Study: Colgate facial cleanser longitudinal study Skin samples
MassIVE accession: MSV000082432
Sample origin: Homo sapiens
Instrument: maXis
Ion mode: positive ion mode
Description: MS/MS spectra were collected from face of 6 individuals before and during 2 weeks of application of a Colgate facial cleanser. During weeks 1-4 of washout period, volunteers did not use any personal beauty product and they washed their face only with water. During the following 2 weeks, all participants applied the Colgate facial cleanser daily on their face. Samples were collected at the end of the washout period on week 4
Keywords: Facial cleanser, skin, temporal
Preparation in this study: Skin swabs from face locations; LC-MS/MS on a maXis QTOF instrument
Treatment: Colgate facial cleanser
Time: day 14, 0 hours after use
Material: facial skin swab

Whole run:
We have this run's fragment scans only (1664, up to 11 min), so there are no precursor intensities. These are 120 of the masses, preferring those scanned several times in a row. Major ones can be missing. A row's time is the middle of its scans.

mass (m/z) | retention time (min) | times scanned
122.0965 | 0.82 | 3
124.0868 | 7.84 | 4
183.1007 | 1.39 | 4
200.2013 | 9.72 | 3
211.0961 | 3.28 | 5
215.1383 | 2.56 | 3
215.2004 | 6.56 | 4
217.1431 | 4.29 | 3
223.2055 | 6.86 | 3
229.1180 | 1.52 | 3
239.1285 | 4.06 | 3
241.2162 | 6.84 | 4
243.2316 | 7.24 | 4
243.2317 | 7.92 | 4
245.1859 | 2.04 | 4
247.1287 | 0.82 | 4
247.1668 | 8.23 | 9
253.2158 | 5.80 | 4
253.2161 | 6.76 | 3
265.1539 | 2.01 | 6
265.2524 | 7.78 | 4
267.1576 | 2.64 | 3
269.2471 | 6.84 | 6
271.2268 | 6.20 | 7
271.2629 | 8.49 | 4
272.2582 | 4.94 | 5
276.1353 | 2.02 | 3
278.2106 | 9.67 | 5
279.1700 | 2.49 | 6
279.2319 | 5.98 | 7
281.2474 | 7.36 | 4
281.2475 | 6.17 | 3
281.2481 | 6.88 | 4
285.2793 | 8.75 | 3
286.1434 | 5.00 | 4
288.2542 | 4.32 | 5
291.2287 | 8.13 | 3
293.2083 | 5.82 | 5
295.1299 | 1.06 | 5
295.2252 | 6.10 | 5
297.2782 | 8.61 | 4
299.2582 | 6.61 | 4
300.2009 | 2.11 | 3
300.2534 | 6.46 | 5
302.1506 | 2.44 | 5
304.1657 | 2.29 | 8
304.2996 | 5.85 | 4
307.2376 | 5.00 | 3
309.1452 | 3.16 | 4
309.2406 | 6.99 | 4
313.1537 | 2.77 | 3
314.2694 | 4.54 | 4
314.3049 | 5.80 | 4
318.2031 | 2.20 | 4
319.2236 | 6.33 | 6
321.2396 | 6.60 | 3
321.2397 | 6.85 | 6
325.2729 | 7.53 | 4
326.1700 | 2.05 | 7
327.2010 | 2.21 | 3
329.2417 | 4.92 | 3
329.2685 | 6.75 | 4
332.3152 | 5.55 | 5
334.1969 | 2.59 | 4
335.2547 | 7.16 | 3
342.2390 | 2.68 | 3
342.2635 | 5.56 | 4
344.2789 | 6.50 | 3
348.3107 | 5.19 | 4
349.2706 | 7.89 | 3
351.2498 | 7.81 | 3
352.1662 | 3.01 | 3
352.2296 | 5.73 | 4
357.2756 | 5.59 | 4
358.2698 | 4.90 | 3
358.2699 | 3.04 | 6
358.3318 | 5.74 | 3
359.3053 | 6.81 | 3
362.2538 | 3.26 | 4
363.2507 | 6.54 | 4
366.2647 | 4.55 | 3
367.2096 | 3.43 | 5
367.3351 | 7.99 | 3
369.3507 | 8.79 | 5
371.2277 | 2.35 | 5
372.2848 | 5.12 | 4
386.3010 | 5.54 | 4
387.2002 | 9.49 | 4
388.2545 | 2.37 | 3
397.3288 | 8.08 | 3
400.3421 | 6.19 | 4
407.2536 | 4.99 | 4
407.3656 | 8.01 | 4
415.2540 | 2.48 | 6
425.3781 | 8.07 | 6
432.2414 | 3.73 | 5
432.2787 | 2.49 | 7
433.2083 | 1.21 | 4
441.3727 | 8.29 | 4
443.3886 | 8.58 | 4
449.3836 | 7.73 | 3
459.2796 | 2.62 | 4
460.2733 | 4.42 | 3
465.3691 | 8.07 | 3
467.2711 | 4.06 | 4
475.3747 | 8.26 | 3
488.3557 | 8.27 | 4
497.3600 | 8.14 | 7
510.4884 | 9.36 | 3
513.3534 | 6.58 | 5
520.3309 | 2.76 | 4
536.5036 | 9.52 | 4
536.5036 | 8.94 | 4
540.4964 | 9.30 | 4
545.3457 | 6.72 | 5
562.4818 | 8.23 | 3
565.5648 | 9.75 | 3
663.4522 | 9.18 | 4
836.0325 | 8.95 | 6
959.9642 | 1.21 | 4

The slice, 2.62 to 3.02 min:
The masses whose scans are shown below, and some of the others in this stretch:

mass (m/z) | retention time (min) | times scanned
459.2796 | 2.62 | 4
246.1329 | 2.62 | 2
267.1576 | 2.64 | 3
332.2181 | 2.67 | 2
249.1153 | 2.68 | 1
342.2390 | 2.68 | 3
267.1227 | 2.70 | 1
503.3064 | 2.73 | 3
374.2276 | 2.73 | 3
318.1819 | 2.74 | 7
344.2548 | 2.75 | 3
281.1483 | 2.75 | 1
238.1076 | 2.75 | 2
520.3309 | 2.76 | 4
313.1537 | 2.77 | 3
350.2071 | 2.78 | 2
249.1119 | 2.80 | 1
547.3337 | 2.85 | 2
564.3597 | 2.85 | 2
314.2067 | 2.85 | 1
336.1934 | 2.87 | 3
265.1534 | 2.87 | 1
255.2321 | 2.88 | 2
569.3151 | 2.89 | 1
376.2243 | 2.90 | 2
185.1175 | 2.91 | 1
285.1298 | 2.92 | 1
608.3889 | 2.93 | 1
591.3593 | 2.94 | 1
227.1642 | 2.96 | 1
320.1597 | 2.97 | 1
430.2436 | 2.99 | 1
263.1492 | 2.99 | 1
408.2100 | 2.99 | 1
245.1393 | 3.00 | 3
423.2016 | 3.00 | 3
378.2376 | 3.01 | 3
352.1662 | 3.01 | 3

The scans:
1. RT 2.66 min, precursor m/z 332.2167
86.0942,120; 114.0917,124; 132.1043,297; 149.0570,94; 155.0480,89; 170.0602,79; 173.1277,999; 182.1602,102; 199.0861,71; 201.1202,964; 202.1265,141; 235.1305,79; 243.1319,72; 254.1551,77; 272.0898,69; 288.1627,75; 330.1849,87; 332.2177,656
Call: Tentative composition C15H30N3O5+.

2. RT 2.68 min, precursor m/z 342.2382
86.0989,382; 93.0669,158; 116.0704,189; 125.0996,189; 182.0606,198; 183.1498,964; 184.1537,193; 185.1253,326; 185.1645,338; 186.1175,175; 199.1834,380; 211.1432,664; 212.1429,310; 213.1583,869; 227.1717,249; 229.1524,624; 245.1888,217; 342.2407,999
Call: Ion C17H32N3O4+, likely [M+H]+ of C17H31N3O4; structure open.
Ranked candidates for C17H31N3O4 [M+H]+:
- Pro-Ile-Ile, CCC(C)C(NC(=O)C(NC(=O)C1CCCN1)C(C)CC)C(=O)O 0.10
- diprotin A, CCC(C)C(N)C(=O)N1CCCC1C(=O)NC(C(=O)O)C(C)CC 0.09
- Pro-Leu-Ile, CCC(C)C(NC(=O)C(CC(C)C)NC(=O)C1CCCN1)C(=O)O 0.06
- other 0.75
Assigned peaks:
- 342.2407 C17H32N3O4+ (precursor)
- 229.1524 C11H21N2O3+
- 213.1583 C11H21N2O2+
- 212.1429 C15H18N+
- 211.1432 C11H19N2O2+
- 185.1645 C10H21N2O+
- 183.1498 C10H19N2O+
- 182.0606 C12H8NO+
- 116.0704 C5H10NO2+
- 93.0669 C2H9N2O2+

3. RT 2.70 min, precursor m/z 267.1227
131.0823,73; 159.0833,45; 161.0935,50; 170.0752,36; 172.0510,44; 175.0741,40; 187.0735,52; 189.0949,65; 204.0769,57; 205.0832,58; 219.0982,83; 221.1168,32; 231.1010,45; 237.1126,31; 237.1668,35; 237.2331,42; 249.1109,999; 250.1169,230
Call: Ion C14H19O5+, likely [M+H]+ of C14H18O5; structure open. This scan alone may not settle the call.
Assigned peaks:
- 249.1109 C14H17O4+ (loss of H2O)
- 231.1010 C14H15O3+ (loss of 2 H2O)
- 175.0741 C11H11O2+ (loss of C3H8O3)

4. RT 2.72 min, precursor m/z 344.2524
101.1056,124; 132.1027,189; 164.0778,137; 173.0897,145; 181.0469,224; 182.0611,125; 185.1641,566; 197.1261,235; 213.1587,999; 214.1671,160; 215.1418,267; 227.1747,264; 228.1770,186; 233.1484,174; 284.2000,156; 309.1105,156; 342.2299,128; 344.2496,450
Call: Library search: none. Tentative formulas, best first: C17H34N3O4+ 0.14. By mass alone: 132.1027 C6H14NO2+.

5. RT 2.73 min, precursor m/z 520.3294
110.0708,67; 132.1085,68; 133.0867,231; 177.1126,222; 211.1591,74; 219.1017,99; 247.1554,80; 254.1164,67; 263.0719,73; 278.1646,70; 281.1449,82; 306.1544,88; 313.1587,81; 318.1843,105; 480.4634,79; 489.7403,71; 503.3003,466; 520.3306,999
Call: Tentative composition C22H50NO12+. This scan alone may not settle the call.

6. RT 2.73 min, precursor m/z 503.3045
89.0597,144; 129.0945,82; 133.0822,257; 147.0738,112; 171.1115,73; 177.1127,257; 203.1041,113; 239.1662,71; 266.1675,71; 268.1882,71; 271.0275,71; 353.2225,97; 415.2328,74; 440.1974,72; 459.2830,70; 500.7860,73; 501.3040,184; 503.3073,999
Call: Ion formula C22H47O12+; adduct and structure open. This scan alone may not settle the call.

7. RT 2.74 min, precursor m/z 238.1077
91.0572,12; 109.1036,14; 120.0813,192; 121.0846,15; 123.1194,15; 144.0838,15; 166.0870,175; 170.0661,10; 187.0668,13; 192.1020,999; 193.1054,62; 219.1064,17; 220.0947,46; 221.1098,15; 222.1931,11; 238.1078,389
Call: Tentatively N-lactoyl-phenylalanine, CC(O)C(=O)NC(Cc1ccccc1)C(=O)O (C12H15NO4, [M+H]+). Likely class: Carboxylic acids and derivatives.
Ranked candidates for C12H15NO4 [M+H]+:
- N-lactoyl-phenylalanine, CC(O)C(=O)NC(Cc1ccccc1)C(=O)O 0.61
- 3-hydroxypropionyl phenylalanine, O=C(CCO)NC(Cc1ccccc1)C(=O)O 0.07
- other 0.32
Assigned peaks:
- 238.1078 C12H16NO4+ (precursor)
- 220.0947 C12H14NO3+ (loss of H2O)
- 192.1020 C11H14NO2+ (loss of CH2O2)
- 166.0870 C9H12NO2+ (loss of C3H4O2)
- 120.0813 C8H10N+

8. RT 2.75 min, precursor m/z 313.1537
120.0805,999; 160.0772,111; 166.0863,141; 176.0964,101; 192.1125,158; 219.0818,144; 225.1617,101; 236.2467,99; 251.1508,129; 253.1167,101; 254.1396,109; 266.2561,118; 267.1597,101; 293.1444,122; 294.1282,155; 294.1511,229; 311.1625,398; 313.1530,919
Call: [M+H]+ of C18H20N2O3; a weak lead is Phe-Phe, NC(Cc1ccccc1)C(=O)NC(Cc1ccccc1)C(=O)O or something close to it.

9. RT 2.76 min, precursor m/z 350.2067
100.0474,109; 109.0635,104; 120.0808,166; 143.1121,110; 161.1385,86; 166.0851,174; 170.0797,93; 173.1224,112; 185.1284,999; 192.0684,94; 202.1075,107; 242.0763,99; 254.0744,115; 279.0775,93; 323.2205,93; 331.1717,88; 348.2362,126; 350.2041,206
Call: Tentative composition C18H28N3O4+.
Assigned peaks:
- 350.2041 C18H28N3O4+ (precursor)
- 202.1075 C9H16NO4+
- 185.1284 C9H17N2O2+
- 170.0797 C8H12NO3+
- 166.0851 C9H12NO2+
- 120.0808 C8H10N+

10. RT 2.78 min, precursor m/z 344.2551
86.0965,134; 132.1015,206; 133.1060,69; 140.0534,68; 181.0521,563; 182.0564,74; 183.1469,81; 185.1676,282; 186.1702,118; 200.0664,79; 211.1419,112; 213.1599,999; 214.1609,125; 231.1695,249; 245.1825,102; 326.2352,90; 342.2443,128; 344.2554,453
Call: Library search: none. No formula scored well. By mass alone: 86.0965 C5H12N+.

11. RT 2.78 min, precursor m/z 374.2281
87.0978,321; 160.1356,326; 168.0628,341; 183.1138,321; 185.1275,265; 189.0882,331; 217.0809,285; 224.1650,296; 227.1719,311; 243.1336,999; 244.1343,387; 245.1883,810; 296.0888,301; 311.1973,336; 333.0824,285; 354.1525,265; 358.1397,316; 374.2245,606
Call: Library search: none. Tentative formulas, best first: C17H32N3O6+ 0.09.

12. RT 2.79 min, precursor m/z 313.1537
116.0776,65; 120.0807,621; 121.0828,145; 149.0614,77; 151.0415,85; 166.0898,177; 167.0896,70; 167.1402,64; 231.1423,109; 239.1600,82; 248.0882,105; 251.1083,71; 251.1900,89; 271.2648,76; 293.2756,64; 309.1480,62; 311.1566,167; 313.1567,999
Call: Ion C18H21N2O3+, likely [M+H]+ of C18H20N2O3; structure open.

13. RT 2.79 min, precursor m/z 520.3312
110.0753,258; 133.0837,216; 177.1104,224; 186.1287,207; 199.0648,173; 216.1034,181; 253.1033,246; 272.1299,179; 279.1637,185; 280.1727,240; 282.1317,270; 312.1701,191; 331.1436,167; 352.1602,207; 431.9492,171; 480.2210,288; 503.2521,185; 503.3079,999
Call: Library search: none. No formula scored well.

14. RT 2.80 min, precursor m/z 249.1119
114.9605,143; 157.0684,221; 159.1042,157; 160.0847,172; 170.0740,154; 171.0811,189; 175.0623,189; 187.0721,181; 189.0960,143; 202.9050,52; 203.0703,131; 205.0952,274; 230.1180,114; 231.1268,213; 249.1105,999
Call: Ion formula C14H17O4+; adduct and structure open. This scan alone may not settle the call.

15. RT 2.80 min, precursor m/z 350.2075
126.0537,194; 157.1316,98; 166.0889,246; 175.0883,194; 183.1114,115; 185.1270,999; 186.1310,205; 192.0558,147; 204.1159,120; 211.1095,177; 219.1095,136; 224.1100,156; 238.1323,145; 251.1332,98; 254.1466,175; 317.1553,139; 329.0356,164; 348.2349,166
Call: Ion formula C18H28N3O4+; adduct and structure open. This scan alone may not settle the call.

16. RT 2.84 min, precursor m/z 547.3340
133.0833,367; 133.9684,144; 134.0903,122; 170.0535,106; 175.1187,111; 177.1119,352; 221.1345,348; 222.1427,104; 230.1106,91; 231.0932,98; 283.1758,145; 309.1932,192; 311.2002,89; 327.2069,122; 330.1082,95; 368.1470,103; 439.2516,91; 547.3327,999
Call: Ion formula C24H51O13+; adduct and structure open. This scan alone may not settle the call.

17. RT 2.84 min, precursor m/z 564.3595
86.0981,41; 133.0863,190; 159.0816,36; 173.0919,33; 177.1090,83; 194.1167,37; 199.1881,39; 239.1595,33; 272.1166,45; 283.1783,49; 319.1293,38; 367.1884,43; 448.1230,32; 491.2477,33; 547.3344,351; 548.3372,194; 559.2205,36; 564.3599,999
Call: Likely dodecaethylene glycol, OCCOCCOCCOCCOCCOCCOCCOCCOCCOCCOCCOCCO (C24H50O13, [M+NH4]+). Likely class: Organooxygen compounds. This scan alone may not settle the call.
Ranked candidates for C24H50O13 [M+NH4]+:
- dodecaethylene glycol, OCCOCCOCCOCCOCCOCCOCCOCCOCCOCCOCCOCCO 0.80
- other 0.20
Assigned peaks:
- 564.3599 C24H54NO13+ (precursor)
- 547.3344 C24H51O13+ (loss of NH3)
- 194.1167 C11H16NO2+
- 133.0863 C6H13O3+ (piece *CCOCCOCCO)

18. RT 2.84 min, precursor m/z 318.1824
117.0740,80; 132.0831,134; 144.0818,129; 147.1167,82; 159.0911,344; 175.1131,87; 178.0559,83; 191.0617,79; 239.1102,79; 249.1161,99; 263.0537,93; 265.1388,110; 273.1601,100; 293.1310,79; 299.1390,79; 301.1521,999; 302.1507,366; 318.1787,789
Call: Tentative composition C17H24N3O3+.
Ranked candidates for C17H23N3O3 [M+H]+:
- tryptophylisoleucine, CCC(C)C(NC(=O)C(N)Cc1c[nH]c2ccccc12)C(=O)O 0.16
- CC(C)CC(NC(=O)C(N)Cc1c[nH]c2ccccc12)C(=O)O 0.10
- other 0.74
Assigned peaks:
- 318.1787 C17H24N3O3+ (precursor)
- 302.1507 C16H20N3O3+ (loss of CH4)
- 301.1521 C17H21N2O3+ (loss of NH3)
- 273.1601 C16H21N2O2+ (loss of CH3NO)
- 159.0911 C10H11N2+
- 147.1167 C11H15+
- 144.0818 C10H10N+

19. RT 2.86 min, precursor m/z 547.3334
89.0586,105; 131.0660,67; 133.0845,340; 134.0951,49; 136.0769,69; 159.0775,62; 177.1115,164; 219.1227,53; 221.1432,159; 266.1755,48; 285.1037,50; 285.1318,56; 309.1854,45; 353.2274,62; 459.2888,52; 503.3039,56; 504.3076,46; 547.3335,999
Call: Appears at about the same time as scan 17, and together they fit one molecule, C24H50O13, as [M+NH4]+ there and [M+H]+ here. The ion is then C24H51O13+.

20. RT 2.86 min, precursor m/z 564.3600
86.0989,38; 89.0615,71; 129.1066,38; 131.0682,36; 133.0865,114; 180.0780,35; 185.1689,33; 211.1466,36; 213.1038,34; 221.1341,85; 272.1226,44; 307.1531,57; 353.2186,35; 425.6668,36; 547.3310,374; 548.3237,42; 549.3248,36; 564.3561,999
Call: Likely dodecaethylene glycol, OCCOCCOCCOCCOCCOCCOCCOCCOCCOCCOCCOCCO (C24H50O13, [M+NH4]+).
Ranked candidates for C24H50O13 [M+NH4]+:
- dodecaethylene glycol, OCCOCCOCCOCCOCCOCCOCCOCCOCCOCCOCCOCCO 0.83
- other 0.17
Assigned peaks:
- 564.3561 C24H54NO13+ (precursor)
- 548.3237 C23H50NO13+ (loss of CH4)
- 547.3310 C24H51O13+ (loss of NH3)
- 307.1531 C17H23O5+
- 211.1466 C16H19+
- 133.0865 C6H13O3+ (piece *CCOCCOCCO)

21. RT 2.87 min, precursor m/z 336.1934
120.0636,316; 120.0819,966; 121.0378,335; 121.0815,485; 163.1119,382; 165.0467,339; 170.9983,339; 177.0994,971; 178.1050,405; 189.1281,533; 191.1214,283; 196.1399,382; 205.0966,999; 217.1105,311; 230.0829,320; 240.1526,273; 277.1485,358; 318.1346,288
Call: Tentative composition C17H26N3O4+. Another ion of the same compound would help confirm this.

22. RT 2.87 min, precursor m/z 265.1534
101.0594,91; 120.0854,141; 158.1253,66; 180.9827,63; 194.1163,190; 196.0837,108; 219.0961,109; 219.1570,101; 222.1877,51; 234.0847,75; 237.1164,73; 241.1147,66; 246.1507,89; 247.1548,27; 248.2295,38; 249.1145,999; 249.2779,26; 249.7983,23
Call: Tentative composition C14H21N2O3+. The call may need more than this one scan. Much of the strong signal is not assigned to this ion.

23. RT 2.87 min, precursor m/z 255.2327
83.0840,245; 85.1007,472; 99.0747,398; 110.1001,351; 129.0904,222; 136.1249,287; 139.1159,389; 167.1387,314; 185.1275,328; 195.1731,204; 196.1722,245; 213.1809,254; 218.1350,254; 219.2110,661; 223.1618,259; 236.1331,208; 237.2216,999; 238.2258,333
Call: Ion C16H31O2+, likely [M+H]+ of C16H30O2; structure open.

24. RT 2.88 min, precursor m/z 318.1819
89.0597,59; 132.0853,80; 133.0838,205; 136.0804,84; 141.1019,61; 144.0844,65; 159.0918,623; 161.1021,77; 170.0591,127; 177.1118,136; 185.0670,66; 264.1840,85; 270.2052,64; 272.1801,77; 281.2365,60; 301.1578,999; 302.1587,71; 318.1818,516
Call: Ion C17H24N3O3+, likely [M+H]+ of C17H23N3O3; structure open. Likely class: Carboxylic acids and derivatives.
Ranked candidates for C17H23N3O3 [M+H]+:
- tryptophylisoleucine, CCC(C)C(NC(=O)C(N)Cc1c[nH]c2ccccc12)C(=O)O 0.38
- CC(C)CC(NC(=O)C(N)Cc1c[nH]c2ccccc12)C(=O)O 0.22
- other 0.40
Assigned peaks:
- 318.1818 C17H24N3O3+ (precursor)
- 170.0591 C11H8NO+
- 159.0918 C10H11N2+
- 141.1019 C7H13N2O+

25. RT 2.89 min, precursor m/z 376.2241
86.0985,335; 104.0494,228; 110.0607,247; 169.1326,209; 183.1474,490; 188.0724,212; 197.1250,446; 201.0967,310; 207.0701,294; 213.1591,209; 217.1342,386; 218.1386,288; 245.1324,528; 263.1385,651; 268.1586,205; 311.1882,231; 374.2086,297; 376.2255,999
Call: Tentative composition C17H34N3O4S+. This scan alone may not settle the call.
Ranked candidates for C17H33N3O4S [M+H]+:
- Met-Ile-Ile, CCC(C)C(NC(=O)C(NC(=O)C(N)CCSC)C(C)CC)C(=O)O 0.10
- Met-Ile-Leu, CCC(C)C(NC(=O)C(N)CCSC)C(=O)NC(CC(C)C)C(=O)O 0.05
- Leu-Met-Ile, CCC(C)C(NC(=O)C(CCSC)NC(=O)C(N)CC(C)C)C(=O)O 0.05
- Ile-Met-Leu, CCC(C)C(N)C(=O)NC(CCSC)C(=O)NC(CC(C)C)C(=O)O 0.04
- Ile-Met-Ile, CCC(C)C(N)C(=O)NC(CCSC)C(=O)NC(C(=O)O)C(C)CC 0.04
- other 0.72
Assigned peaks:
- 376.2255 C17H34N3O4S+ (precursor)
- 268.1586 C11H26NO4S+
- 245.1324 C11H21N2O2S+
- 218.1386 C10H20NO4+
- 213.1591 C11H21N2O2+
- 188.0724 C8H14NO2S+
- 183.1474 C10H19N2O+
- 169.1326 C9H17N2O+
- 110.0607 C6H8NO+
- 104.0494 C7H6N+

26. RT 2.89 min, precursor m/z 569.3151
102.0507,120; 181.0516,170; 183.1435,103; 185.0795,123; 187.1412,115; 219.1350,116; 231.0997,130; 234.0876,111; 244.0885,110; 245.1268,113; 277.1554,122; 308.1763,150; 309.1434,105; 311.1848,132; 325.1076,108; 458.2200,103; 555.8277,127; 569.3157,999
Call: Comes out with scan 17, and the two masses fit one molecule, C24H50O13, as [M+NH4]+ there and [M+Na]+ here. The ion is then C24H50NaO13+.

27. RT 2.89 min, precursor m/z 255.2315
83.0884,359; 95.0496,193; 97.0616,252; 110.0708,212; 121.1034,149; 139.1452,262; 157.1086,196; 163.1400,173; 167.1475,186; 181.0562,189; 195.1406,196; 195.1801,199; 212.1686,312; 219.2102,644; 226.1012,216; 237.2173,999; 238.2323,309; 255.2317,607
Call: Ion C16H31O2+, likely [M+H]+ of C16H30O2; structure open. Much of the strong signal is not assigned to this ion.

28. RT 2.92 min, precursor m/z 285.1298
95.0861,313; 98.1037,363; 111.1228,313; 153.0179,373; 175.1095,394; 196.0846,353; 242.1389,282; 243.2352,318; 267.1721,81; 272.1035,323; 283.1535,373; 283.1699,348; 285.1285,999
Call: Ion formula C12H22NaO6+; adduct and structure open. Another ion of the same compound would help confirm this.

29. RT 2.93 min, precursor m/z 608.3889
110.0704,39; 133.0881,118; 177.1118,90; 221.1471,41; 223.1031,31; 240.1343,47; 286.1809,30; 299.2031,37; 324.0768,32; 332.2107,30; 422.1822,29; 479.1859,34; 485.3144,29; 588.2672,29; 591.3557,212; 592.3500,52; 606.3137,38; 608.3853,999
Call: Tentative composition C26H58NO14+. This scan alone may not settle the call.
Assigned peaks:
- 608.3853 C26H58NO14+ (precursor)
- 592.3500 C25H54NO14+ (loss of CH4)
- 591.3557 C26H55O14+ (loss of NH3)
- 324.0768 C7H18NO13+
- 286.1809 C18H24NO2+
- 177.1118 C8H17O4+

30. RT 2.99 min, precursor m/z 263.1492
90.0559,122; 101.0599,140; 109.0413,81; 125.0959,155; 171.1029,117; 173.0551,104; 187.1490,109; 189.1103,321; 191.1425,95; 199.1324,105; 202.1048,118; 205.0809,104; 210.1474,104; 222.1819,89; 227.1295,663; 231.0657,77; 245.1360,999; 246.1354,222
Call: A weak lead: MG 9:1;O2, C12H22O6, [M+H]+.
Assigned peaks:
- 245.1360 C12H21O5+ (loss of H2O)
- 199.1324 C11H19O3+ (loss of CH2O2 + H2O)
- 189.1103 C9H17O4+ (loss of C3H6O2)
- 125.0959 C8H13O+
- 101.0599 C5H9O2+

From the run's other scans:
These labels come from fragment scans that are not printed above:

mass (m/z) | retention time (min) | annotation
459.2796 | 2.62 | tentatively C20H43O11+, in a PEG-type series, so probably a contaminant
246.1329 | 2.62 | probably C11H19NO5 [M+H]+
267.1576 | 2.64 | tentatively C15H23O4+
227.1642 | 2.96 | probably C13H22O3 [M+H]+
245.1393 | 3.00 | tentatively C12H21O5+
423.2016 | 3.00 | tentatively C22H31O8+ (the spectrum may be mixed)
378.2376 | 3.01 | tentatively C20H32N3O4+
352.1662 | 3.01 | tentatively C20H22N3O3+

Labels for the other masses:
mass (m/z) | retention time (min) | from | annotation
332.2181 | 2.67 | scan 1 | tentatively C15H30N3O5+
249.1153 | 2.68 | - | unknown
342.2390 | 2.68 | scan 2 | probably C17H31N3O4 [M+H]+
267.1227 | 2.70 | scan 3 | probably C14H18O5 [M+H]+
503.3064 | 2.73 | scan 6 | probably C22H47O12+, in a PEG-type series, so probably a contaminant
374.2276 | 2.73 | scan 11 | unknown
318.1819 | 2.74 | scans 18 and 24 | probably C17H23N3O3 [M+H]+
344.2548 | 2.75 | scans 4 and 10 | unknown
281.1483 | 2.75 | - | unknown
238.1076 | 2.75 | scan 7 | tentatively N-lactoyl-phenylalanine, C12H15NO4 [M+H]+
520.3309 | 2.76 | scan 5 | tentatively C22H50NO12+
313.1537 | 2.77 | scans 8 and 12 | tentatively Phe-Phe or an isomer, C18H20N2O3 [M+H]+
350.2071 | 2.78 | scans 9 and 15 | tentatively C18H28N3O4+
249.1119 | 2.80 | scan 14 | probably C14H17O4+
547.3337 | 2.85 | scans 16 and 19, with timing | probably [M+H]+ of the molecule that gives 564.3597 (likely dodecaethylene glycol), usually a lab contaminant
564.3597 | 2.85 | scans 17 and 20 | likely dodecaethylene glycol, C24H50O13 [M+NH4]+, usually a lab contaminant
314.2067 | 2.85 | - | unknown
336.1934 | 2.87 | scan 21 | tentatively C17H26N3O4+
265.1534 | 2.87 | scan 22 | tentatively C14H21N2O3+ (the spectrum may be mixed)
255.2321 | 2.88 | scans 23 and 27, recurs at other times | probably C16H30O2 [M+H]+ (perhaps background, or a peak's tail)
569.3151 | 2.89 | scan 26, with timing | probably [M+Na]+ of the molecule that gives 564.3597 (likely dodecaethylene glycol), usually a lab contaminant
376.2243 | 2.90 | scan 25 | tentatively C17H34N3O4S+
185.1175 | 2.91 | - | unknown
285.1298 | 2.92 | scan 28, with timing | probably [M+Na]+ of the molecule that gives 263.1492 (tentatively MG 9:1;O2)
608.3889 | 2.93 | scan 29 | tentatively C26H58NO14+
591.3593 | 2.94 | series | likely an ethoxylated polymer, in a series 44.026 Da apart in neutral mass
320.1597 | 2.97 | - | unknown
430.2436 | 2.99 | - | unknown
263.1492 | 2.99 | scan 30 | tentatively MG 9:1;O2, C12H22O6 [M+H]+
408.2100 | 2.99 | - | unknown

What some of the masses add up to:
- At 2.85 min, 3 masses probably come from one molecule, likely dodecaethylene glycol (C24H50O13), usually a lab contaminant: 564.3597 [M+NH4]+, 547.3337 [M+H]+ and 569.3151 [M+Na]+.
- At 2.99 min, 2 masses probably come from one molecule, tentatively MG 9:1;O2 (C12H22O6): 263.1492 [M+H]+ and 285.1298 [M+Na]+.